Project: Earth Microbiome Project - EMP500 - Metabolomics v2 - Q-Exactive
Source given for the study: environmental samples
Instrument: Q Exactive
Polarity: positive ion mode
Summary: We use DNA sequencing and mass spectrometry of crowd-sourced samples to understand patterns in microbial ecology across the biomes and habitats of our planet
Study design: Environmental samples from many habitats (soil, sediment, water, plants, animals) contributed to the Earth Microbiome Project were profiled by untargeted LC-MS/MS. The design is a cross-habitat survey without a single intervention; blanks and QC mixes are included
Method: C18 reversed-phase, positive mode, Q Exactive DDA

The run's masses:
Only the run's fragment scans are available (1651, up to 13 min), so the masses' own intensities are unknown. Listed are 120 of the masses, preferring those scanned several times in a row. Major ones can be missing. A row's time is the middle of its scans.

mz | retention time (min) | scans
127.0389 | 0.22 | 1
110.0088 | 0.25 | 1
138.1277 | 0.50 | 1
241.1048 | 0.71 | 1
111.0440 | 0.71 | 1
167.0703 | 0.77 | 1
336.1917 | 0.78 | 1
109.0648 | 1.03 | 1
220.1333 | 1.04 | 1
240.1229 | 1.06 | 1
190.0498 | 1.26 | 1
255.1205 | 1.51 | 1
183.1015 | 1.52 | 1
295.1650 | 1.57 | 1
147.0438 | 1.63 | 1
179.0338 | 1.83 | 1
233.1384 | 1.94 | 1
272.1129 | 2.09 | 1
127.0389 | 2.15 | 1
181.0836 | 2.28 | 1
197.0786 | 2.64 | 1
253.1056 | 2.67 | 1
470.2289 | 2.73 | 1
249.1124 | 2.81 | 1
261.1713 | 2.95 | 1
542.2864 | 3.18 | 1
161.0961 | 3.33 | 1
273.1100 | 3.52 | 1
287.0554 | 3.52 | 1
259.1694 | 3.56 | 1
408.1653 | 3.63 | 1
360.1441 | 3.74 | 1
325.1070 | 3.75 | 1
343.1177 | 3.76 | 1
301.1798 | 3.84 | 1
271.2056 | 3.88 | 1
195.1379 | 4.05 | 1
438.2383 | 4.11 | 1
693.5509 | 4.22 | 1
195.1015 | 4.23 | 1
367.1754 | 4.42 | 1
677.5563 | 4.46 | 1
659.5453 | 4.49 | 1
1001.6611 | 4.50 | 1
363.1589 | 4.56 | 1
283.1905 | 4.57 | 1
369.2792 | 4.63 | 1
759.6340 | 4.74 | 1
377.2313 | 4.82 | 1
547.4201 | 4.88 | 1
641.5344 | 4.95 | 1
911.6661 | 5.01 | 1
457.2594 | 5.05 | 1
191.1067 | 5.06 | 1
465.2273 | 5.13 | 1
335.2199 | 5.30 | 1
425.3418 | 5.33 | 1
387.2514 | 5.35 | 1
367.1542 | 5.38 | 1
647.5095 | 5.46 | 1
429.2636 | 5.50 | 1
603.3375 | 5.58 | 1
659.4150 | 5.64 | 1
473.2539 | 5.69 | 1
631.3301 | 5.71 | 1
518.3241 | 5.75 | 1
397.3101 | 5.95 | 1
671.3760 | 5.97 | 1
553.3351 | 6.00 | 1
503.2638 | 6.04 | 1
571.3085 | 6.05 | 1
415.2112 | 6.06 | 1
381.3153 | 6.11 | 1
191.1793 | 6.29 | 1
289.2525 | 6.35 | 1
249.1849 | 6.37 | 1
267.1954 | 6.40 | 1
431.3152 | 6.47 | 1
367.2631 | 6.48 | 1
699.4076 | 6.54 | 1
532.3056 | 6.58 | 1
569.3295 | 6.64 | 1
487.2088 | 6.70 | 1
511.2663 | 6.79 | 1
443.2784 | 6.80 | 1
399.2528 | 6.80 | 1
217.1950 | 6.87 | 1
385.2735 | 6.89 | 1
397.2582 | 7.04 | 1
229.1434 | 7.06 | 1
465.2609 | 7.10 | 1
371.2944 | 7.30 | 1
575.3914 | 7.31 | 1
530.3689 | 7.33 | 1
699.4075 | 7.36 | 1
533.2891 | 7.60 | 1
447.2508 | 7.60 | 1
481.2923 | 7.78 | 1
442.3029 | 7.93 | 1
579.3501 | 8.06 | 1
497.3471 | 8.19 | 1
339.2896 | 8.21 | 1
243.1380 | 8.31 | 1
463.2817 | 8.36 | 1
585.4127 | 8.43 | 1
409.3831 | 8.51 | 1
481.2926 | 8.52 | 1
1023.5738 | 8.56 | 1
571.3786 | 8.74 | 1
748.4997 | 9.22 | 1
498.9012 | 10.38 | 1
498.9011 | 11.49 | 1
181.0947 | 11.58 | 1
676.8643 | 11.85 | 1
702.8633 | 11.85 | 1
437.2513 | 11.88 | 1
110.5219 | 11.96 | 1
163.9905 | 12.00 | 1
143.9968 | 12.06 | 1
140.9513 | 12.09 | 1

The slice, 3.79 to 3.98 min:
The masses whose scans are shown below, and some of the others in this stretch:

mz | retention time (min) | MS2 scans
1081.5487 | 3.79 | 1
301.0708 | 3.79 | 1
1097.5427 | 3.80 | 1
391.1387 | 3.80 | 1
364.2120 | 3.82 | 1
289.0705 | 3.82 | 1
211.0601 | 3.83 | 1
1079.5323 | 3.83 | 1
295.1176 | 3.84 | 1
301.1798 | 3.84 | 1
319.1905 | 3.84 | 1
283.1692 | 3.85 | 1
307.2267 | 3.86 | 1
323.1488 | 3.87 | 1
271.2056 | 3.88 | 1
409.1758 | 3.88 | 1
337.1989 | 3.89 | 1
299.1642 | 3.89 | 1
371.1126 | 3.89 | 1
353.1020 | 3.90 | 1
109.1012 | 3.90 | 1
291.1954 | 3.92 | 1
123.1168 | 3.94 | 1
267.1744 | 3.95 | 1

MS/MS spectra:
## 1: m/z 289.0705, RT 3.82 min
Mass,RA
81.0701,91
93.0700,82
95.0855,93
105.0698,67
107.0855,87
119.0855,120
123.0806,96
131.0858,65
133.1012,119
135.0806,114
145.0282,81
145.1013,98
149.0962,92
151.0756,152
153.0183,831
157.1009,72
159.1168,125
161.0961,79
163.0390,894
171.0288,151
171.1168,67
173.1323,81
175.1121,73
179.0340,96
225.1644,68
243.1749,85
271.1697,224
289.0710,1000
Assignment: C15H13O6+; most likely C15H12O6 as [M+H]+. No structure assigned.
Annotated peaks:
93.0700 C7H9+
105.0698 C8H9+
145.0282 C9H5O2+
153.0183 C7H5O4+
157.1009 C12H13+
163.0390 C9H7O3+
171.0288 C7H7O5+
179.0340 C9H7O4+
289.0710 C15H13O6+ (precursor)
Structure candidates for C15H12O6 [M+H]+, most likely first:
Eriodictyol, O=C1CC(c2ccc(O)c(O)c2)Oc2cc(O)cc(O)c21 0.07
2',3,4,4',6'-pentahydroxychalcone, O=C(C=Cc1ccc(O)c(O)c1)c1c(O)cc(O)cc1O 0.05
not listed 0.88

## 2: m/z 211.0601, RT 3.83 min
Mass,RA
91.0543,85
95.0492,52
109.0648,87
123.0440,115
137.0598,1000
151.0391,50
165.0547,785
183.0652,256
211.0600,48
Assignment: Composition C10H11O5+; not identified further.
Annotated peaks:
91.0543 C7H7+
95.0492 C6H7O+
109.0648 C7H9O+
123.0440 C7H7O2+
137.0598 C8H9O2+
151.0391 C8H7O3+
165.0547 C9H9O3+
183.0652 C9H11O4+
211.0600 C10H11O5+ (precursor)

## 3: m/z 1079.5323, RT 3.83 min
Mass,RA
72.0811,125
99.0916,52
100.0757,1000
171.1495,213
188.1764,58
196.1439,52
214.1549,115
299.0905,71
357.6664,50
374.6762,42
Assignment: Best ion formula, uncertain: C58H75N6O14+. This ion alone may not settle the call.
Annotated peaks:
72.0811 C4H10N+
99.0916 C5H11N2+
100.0757 C5H10NO+
171.1495 C9H19N2O+
188.1764 C9H22N3O+
196.1439 C10H18N3O+
214.1549 C10H20N3O2+
299.0905 C17H15O5+

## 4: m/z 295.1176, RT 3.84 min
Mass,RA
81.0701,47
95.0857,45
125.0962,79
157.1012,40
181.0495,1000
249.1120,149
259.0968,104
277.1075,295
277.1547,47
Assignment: C15H19O6+; most likely C15H18O6 as [M+H]+. No structure assigned.
Annotated peaks:
81.0701 C6H9+
95.0857 C7H11+
125.0962 C8H13O+
157.1012 C12H13+
181.0495 C9H9O4+
249.1120 C14H17O4+
259.0968 C15H15O4+
277.1075 C15H17O5+

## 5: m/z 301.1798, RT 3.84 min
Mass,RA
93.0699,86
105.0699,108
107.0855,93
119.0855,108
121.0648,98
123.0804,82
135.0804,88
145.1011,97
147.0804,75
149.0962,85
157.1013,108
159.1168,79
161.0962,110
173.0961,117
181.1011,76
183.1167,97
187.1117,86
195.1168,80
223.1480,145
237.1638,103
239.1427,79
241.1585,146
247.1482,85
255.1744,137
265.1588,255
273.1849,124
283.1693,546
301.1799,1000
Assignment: Composition C19H25O3+; not identified further.
Annotated peaks:
93.0699 C7H9+
105.0699 C8H9+
107.0855 C8H11+
119.0855 C9H11+
121.0648 C8H9O+
123.0804 C8H11O+
135.0804 C9H11O+
147.0804 C10H11O+
149.0962 C10H13O+
157.1013 C12H13+
161.0962 C11H13O+
173.0961 C12H13O+
181.1011 C14H13+
183.1167 C14H15+
187.1117 C13H15O+
195.1168 C15H15+
223.1480 C17H19+
237.1638 C18H21+
239.1427 C17H19O+
241.1585 C17H21O+
247.1482 C19H19+
255.1744 C18H23O+
265.1588 C19H21O+
273.1849 C18H25O2+
283.1693 C19H23O2+
301.1799 C19H25O3+ (precursor)

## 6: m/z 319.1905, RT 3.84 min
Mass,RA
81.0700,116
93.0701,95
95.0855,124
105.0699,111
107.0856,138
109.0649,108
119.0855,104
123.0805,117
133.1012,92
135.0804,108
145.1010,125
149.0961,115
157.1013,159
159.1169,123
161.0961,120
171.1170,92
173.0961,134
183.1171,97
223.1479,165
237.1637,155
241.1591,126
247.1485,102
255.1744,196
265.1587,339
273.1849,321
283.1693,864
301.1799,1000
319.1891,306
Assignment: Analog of 14-Hydroxy-Parthenolide (C=C1C(=O)OC2C1CCC(CO)=CCCC1(C)OC21); mass difference +54.0470, +C4H6. That gives C19H26O4 ([M+H]+). The formula is firmer than the structure.
Annotated peaks:
81.0700 C6H9+
93.0701 C7H9+
105.0699 C8H9+
107.0856 C8H11+
119.0855 C9H11+
135.0804 C9H11O+
157.1013 C12H13+
161.0961 C11H13O+
171.1170 C13H15+
173.0961 C12H13O+
183.1171 C14H15+
223.1479 C17H19+
237.1637 C18H21+
241.1591 C17H21O+
247.1485 C19H19+
255.1744 C18H23O+
265.1587 C19H21O+
273.1849 C18H25O2+
283.1693 C19H23O2+
301.1799 C19H25O3+
319.1891 C19H27O4+ (precursor)

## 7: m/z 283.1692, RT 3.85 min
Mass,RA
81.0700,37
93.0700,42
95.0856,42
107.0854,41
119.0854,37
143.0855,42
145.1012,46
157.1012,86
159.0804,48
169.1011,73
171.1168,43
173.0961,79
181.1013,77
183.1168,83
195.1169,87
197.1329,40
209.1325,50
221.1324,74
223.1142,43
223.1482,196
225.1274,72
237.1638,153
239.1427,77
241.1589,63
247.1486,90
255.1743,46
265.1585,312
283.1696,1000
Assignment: Appears at about the same time as scan 6, and the two masses fit one molecule, C19H26O4, as [M+H]+ there and [M+H-2H2O]+ here. So this ion is probably C19H23O2+.
Annotated peaks:
81.0700 C6H9+
93.0700 C7H9+
95.0856 C7H11+
107.0854 C8H11+
119.0854 C9H11+
143.0855 C11H11+
157.1012 C12H13+
159.0804 C11H11O+
169.1011 C13H13+
171.1168 C13H15+
173.0961 C12H13O+
181.1013 C14H13+
183.1168 C14H15+
195.1169 C15H15+
197.1329 C15H17+
209.1325 C16H17+
221.1324 C17H17+
223.1482 C17H19+
225.1274 C16H17O+
237.1638 C18H21+
239.1427 C17H19O+
241.1589 C17H21O+
247.1486 C19H19+
255.1743 C18H23O+
265.1585 C19H21O+
283.1696 C19H23O2+ (precursor)

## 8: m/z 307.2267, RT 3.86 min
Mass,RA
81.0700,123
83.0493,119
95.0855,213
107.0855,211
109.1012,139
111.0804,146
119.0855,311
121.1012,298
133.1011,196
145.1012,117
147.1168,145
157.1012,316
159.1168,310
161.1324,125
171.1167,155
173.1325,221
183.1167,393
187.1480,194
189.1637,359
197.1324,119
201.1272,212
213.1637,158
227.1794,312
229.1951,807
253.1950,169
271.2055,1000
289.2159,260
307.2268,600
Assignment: Composition C19H31O3+; not identified further.
Annotated peaks:
81.0700 C6H9+
83.0493 C5H7O+
95.0855 C7H11+
107.0855 C8H11+
109.1012 C8H13+
111.0804 C7H11O+
119.0855 C9H11+
147.1168 C11H15+
157.1012 C12H13+
161.1324 C12H17+
173.1325 C13H17+
187.1480 C14H19+
189.1637 C14H21+
213.1637 C16H21+
227.1794 C17H23+
229.1951 C17H25+
253.1950 C19H25+
271.2055 C19H27O+
289.2159 C19H29O2+
307.2268 C19H31O3+ (precursor)

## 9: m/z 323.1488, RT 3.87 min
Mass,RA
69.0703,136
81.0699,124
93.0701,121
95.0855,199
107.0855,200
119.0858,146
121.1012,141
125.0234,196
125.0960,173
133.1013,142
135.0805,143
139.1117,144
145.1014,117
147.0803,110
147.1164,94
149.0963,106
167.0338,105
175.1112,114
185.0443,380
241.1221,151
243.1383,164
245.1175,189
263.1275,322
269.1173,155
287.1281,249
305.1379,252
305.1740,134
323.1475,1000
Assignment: Composition C17H23O6+; not identified further.
Annotated peaks:
69.0703 C5H9+
81.0699 C6H9+
93.0701 C7H9+
95.0855 C7H11+
107.0855 C8H11+
119.0858 C9H11+
125.0234 C6H5O3+
125.0960 C8H13O+
135.0805 C9H11O+
139.1117 C9H15O+
147.0803 C10H11O+
147.1164 C11H15+
149.0963 C10H13O+
167.0338 C8H7O4+
175.1112 C12H15O+
185.0443 C8H9O5+
241.1221 C16H17O2+
243.1383 C16H19O2+
245.1175 C15H17O3+
263.1275 C15H19O4+
269.1173 C17H17O3+
287.1281 C17H19O4+
305.1379 C17H21O5+
323.1475 C17H23O6+ (precursor)

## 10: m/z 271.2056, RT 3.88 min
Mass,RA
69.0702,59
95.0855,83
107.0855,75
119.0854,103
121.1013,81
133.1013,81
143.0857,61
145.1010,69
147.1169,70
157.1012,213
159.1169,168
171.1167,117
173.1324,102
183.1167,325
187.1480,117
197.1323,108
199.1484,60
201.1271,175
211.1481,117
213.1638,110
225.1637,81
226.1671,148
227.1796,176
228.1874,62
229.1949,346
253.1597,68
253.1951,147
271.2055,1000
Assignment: Best ion formula, uncertain: C19H27O+. A better scan would help confirm this.
Annotated peaks:
69.0702 C5H9+
95.0855 C7H11+
107.0855 C8H11+
119.0854 C9H11+
143.0857 C11H11+
147.1169 C11H15+
157.1012 C12H13+
171.1167 C13H15+
173.1324 C13H17+
183.1167 C14H15+
187.1480 C14H19+
197.1323 C15H17+
199.1484 C15H19+
201.1271 C14H17O+
211.1481 C16H19+
213.1638 C16H21+
225.1637 C17H21+
227.1796 C17H23+
228.1874 C17H24+•
229.1949 C17H25+
253.1951 C19H25+
271.2055 C19H27O+ (precursor)

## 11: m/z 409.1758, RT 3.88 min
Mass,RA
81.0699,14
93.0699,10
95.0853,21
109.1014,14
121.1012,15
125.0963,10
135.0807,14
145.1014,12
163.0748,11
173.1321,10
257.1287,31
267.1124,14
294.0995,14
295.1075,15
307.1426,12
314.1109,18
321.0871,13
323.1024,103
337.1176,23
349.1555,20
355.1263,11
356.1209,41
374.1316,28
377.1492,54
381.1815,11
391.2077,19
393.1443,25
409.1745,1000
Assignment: C23H25N2O5+; most likely C23H24N2O5 as [M+H]+. No structure assigned.
Annotated peaks:
81.0699 C6H9+
93.0699 C7H9+
95.0853 C7H11+
109.1014 C8H13+
125.0963 C8H13O+
135.0807 C9H11O+
163.0748 C10H11O2+
173.1321 C13H17+
257.1287 C15H17N2O2+
267.1124 C16H15N2O2+
294.0995 C17H14N2O3+•
295.1075 C17H15N2O3+
321.0871 C18H13N2O4+
323.1024 C18H15N2O4+
337.1176 C19H17N2O4+
349.1555 C21H21N2O3+
377.1492 C22H21N2O4+
381.1815 C22H25N2O4+
393.1443 C22H21N2O5+
409.1745 C23H25N2O5+ (precursor)
Structure candidates for C23H24N2O5 [M+H]+, most likely first:
Bleekerine, COC(=O)C1=COC(C)C2C[n+]3ccc4c([n-]c5cc(OC)c(OC)cc54)c3CC12 0.43
not listed 0.57

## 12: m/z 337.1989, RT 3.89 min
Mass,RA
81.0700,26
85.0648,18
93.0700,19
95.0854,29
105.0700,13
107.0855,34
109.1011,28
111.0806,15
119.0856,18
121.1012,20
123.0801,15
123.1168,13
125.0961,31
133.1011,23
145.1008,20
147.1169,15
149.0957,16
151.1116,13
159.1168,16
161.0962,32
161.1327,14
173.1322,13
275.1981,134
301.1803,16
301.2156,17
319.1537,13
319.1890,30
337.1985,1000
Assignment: Neutral losses: H2O to 319.1890. Low-mass fragments fit 173.1322 C13H17+, 161.1327 C12H17+, 151.1116 C10H15O+, 149.0957 C10H13O+, 147.1169 C11H15+, 125.0961 C8H13O+, 123.1168 C9H15+, 123.0801 C8H11O+, 119.0856 C9H11+, 111.0806 C7H11O+, 109.1011 C8H13+, 107.0855 C8H11+, 105.0700 C8H9+, 95.0854 C7H11+, 93.0700 C7H9+, 85.0648 C5H9O+, 81.0700 C6H9+. Ranked ion formulas (unconfirmed): C17H30NaO5+ 0.37. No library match.

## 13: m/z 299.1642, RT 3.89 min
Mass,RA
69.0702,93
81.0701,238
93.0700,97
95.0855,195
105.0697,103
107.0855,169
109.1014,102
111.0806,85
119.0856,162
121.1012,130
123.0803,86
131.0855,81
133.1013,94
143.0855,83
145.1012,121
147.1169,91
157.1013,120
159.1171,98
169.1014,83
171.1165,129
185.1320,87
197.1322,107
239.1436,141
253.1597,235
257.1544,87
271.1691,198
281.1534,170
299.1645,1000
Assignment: Composition C19H23O3+; not identified further.
Annotated peaks:
69.0702 C5H9+
81.0701 C6H9+
93.0700 C7H9+
95.0855 C7H11+
105.0697 C8H9+
107.0855 C8H11+
109.1014 C8H13+
111.0806 C7H11O+
119.0856 C9H11+
123.0803 C8H11O+
131.0855 C10H11+
143.0855 C11H11+
147.1169 C11H15+
157.1013 C12H13+
169.1014 C13H13+
171.1165 C13H15+
185.1320 C14H17+
197.1322 C15H17+
239.1436 C17H19O+
253.1597 C18H21O+
257.1544 C17H21O2+
271.1691 C18H23O2+
281.1534 C19H21O2+
299.1645 C19H23O3+ (precursor)

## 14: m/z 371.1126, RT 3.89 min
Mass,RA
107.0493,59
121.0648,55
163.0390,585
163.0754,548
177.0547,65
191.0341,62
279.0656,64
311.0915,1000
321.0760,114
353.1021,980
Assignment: C20H19O7+; most likely C20H18O7 as [M+H]+. No structure assigned.
Annotated peaks:
107.0493 C7H7O+
121.0648 C8H9O+
163.0390 C9H7O3+
163.0754 C10H11O2+
177.0547 C10H9O3+
191.0341 C10H7O4+
279.0656 C17H11O4+
311.0915 C18H15O5+
321.0760 C19H13O5+
353.1021 C20H17O6+

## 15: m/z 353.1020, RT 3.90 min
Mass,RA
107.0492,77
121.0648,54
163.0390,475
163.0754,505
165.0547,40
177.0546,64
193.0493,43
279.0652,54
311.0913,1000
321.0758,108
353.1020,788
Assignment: Appears at about the same time as scan 14, and the two masses fit one molecule, C20H18O7, as [M+H]+ there and [M+H-H2O]+ here. That would make the ion C20H17O6+.
Annotated peaks:
107.0492 C7H7O+
121.0648 C8H9O+
163.0390 C9H7O3+
163.0754 C10H11O2+
165.0547 C9H9O3+
177.0546 C10H9O3+
193.0493 C10H9O4+
279.0652 C17H11O4+
311.0913 C18H15O5+
321.0758 C19H13O5+
353.1020 C20H17O6+ (precursor)

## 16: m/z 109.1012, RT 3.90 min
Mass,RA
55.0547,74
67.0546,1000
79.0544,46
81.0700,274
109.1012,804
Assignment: Composition C8H13+; not identified further.
Annotated peaks:
55.0547 C4H7+
67.0546 C5H7+
79.0544 C6H7+
81.0700 C6H9+
109.1012 C8H13+ (precursor)

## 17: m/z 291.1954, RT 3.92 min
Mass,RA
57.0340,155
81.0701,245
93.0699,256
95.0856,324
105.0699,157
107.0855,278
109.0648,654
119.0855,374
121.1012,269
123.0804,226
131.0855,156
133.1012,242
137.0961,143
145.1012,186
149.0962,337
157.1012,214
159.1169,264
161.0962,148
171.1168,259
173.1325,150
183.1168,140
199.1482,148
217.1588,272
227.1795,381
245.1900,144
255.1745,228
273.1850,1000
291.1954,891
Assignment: Composition C18H27O3+; not identified further.
Annotated peaks:
57.0340 C3H5O+
81.0701 C6H9+
93.0699 C7H9+
95.0856 C7H11+
105.0699 C8H9+
107.0855 C8H11+
109.0648 C7H9O+
119.0855 C9H11+
123.0804 C8H11O+
131.0855 C10H11+
137.0961 C9H13O+
149.0962 C10H13O+
157.1012 C12H13+
161.0962 C11H13O+
171.1168 C13H15+
173.1325 C13H17+
199.1482 C15H19+
217.1588 C15H21O+
227.1795 C17H23+
245.1900 C17H25O+
255.1745 C18H23O+
273.1850 C18H25O2+
291.1954 C18H27O3+ (precursor)

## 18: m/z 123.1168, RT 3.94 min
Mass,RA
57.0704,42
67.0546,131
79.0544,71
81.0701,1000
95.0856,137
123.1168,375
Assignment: Composition C9H15+; not identified further.
Annotated peaks:
57.0704 C4H9+
67.0546 C5H7+
79.0544 C6H7+
81.0701 C6H9+
95.0856 C7H11+
123.1168 C9H15+ (precursor)

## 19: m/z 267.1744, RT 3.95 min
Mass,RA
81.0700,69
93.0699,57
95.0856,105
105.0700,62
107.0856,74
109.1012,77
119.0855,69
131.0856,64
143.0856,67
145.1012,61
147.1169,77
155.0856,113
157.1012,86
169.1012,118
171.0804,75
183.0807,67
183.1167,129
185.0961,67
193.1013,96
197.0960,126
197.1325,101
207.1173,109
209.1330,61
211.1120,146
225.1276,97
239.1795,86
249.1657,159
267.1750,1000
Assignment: Composition C19H23O+; not identified further. May be an in-source fragment.
Annotated peaks:
81.0700 C6H9+
93.0699 C7H9+
95.0856 C7H11+
105.0700 C8H9+
107.0856 C8H11+
109.1012 C8H13+
119.0855 C9H11+
131.0856 C10H11+
143.0856 C11H11+
147.1169 C11H15+
155.0856 C12H11+
157.1012 C12H13+
169.1012 C13H13+
171.0804 C12H11O+
183.0807 C13H11O+
183.1167 C14H15+
185.0961 C13H13O+
193.1013 C15H13+
197.0960 C14H13O+
197.1325 C15H17+
207.1173 C16H15+
209.1330 C16H17+
211.1120 C15H15O+
225.1276 C16H17O+
239.1795 C18H23+
267.1750 C19H23O+ (precursor)

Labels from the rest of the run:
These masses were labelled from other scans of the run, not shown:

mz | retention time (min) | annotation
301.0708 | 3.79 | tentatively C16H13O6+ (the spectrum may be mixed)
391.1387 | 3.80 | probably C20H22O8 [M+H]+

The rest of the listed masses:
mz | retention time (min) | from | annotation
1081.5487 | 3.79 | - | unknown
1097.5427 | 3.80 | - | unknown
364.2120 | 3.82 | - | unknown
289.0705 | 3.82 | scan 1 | probably C15H12O6 [M+H]+
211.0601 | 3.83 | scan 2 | C10H11O5+
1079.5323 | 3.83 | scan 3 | tentatively C58H75N6O14+
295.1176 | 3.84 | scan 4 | probably C15H18O6 [M+H]+
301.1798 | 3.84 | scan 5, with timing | probably [M+H-H2O]+ of the molecule that gives 319.1905 (C19H26O4)
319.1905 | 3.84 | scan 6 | probably C19H26O4 [M+H]+
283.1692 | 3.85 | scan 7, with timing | probably [M+H-2H2O]+ of the molecule that gives 319.1905 (C19H26O4)
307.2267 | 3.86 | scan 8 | C19H31O3+
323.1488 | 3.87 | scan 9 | C17H23O6+
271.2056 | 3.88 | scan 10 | tentatively C19H27O+
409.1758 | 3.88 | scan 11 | probably C23H24N2O5 [M+H]+
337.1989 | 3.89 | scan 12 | unknown
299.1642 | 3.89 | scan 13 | C19H23O3+
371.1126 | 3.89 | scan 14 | probably C20H18O7 [M+H]+
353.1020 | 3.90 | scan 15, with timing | probably [M+H-H2O]+ of the molecule that gives 371.1126 (C20H18O7)
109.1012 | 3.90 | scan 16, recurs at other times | C8H13+ (perhaps background, or a peak's tail)
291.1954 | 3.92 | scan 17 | C18H27O3+
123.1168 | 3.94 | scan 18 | C9H15+
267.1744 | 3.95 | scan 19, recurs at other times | C19H23O+ (perhaps background, or a peak's tail)

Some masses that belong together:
- At 3.84 min, 3 masses probably come from one molecule, C19H26O4: 319.1905 [M+H]+, 301.1798 [M+H-H2O]+ and 283.1692 [M+H-2H2O]+.
- At 3.89 min, 2 masses probably come from one molecule, C20H18O7: 371.1126 [M+H]+ and 353.1020 [M+H-H2O]+.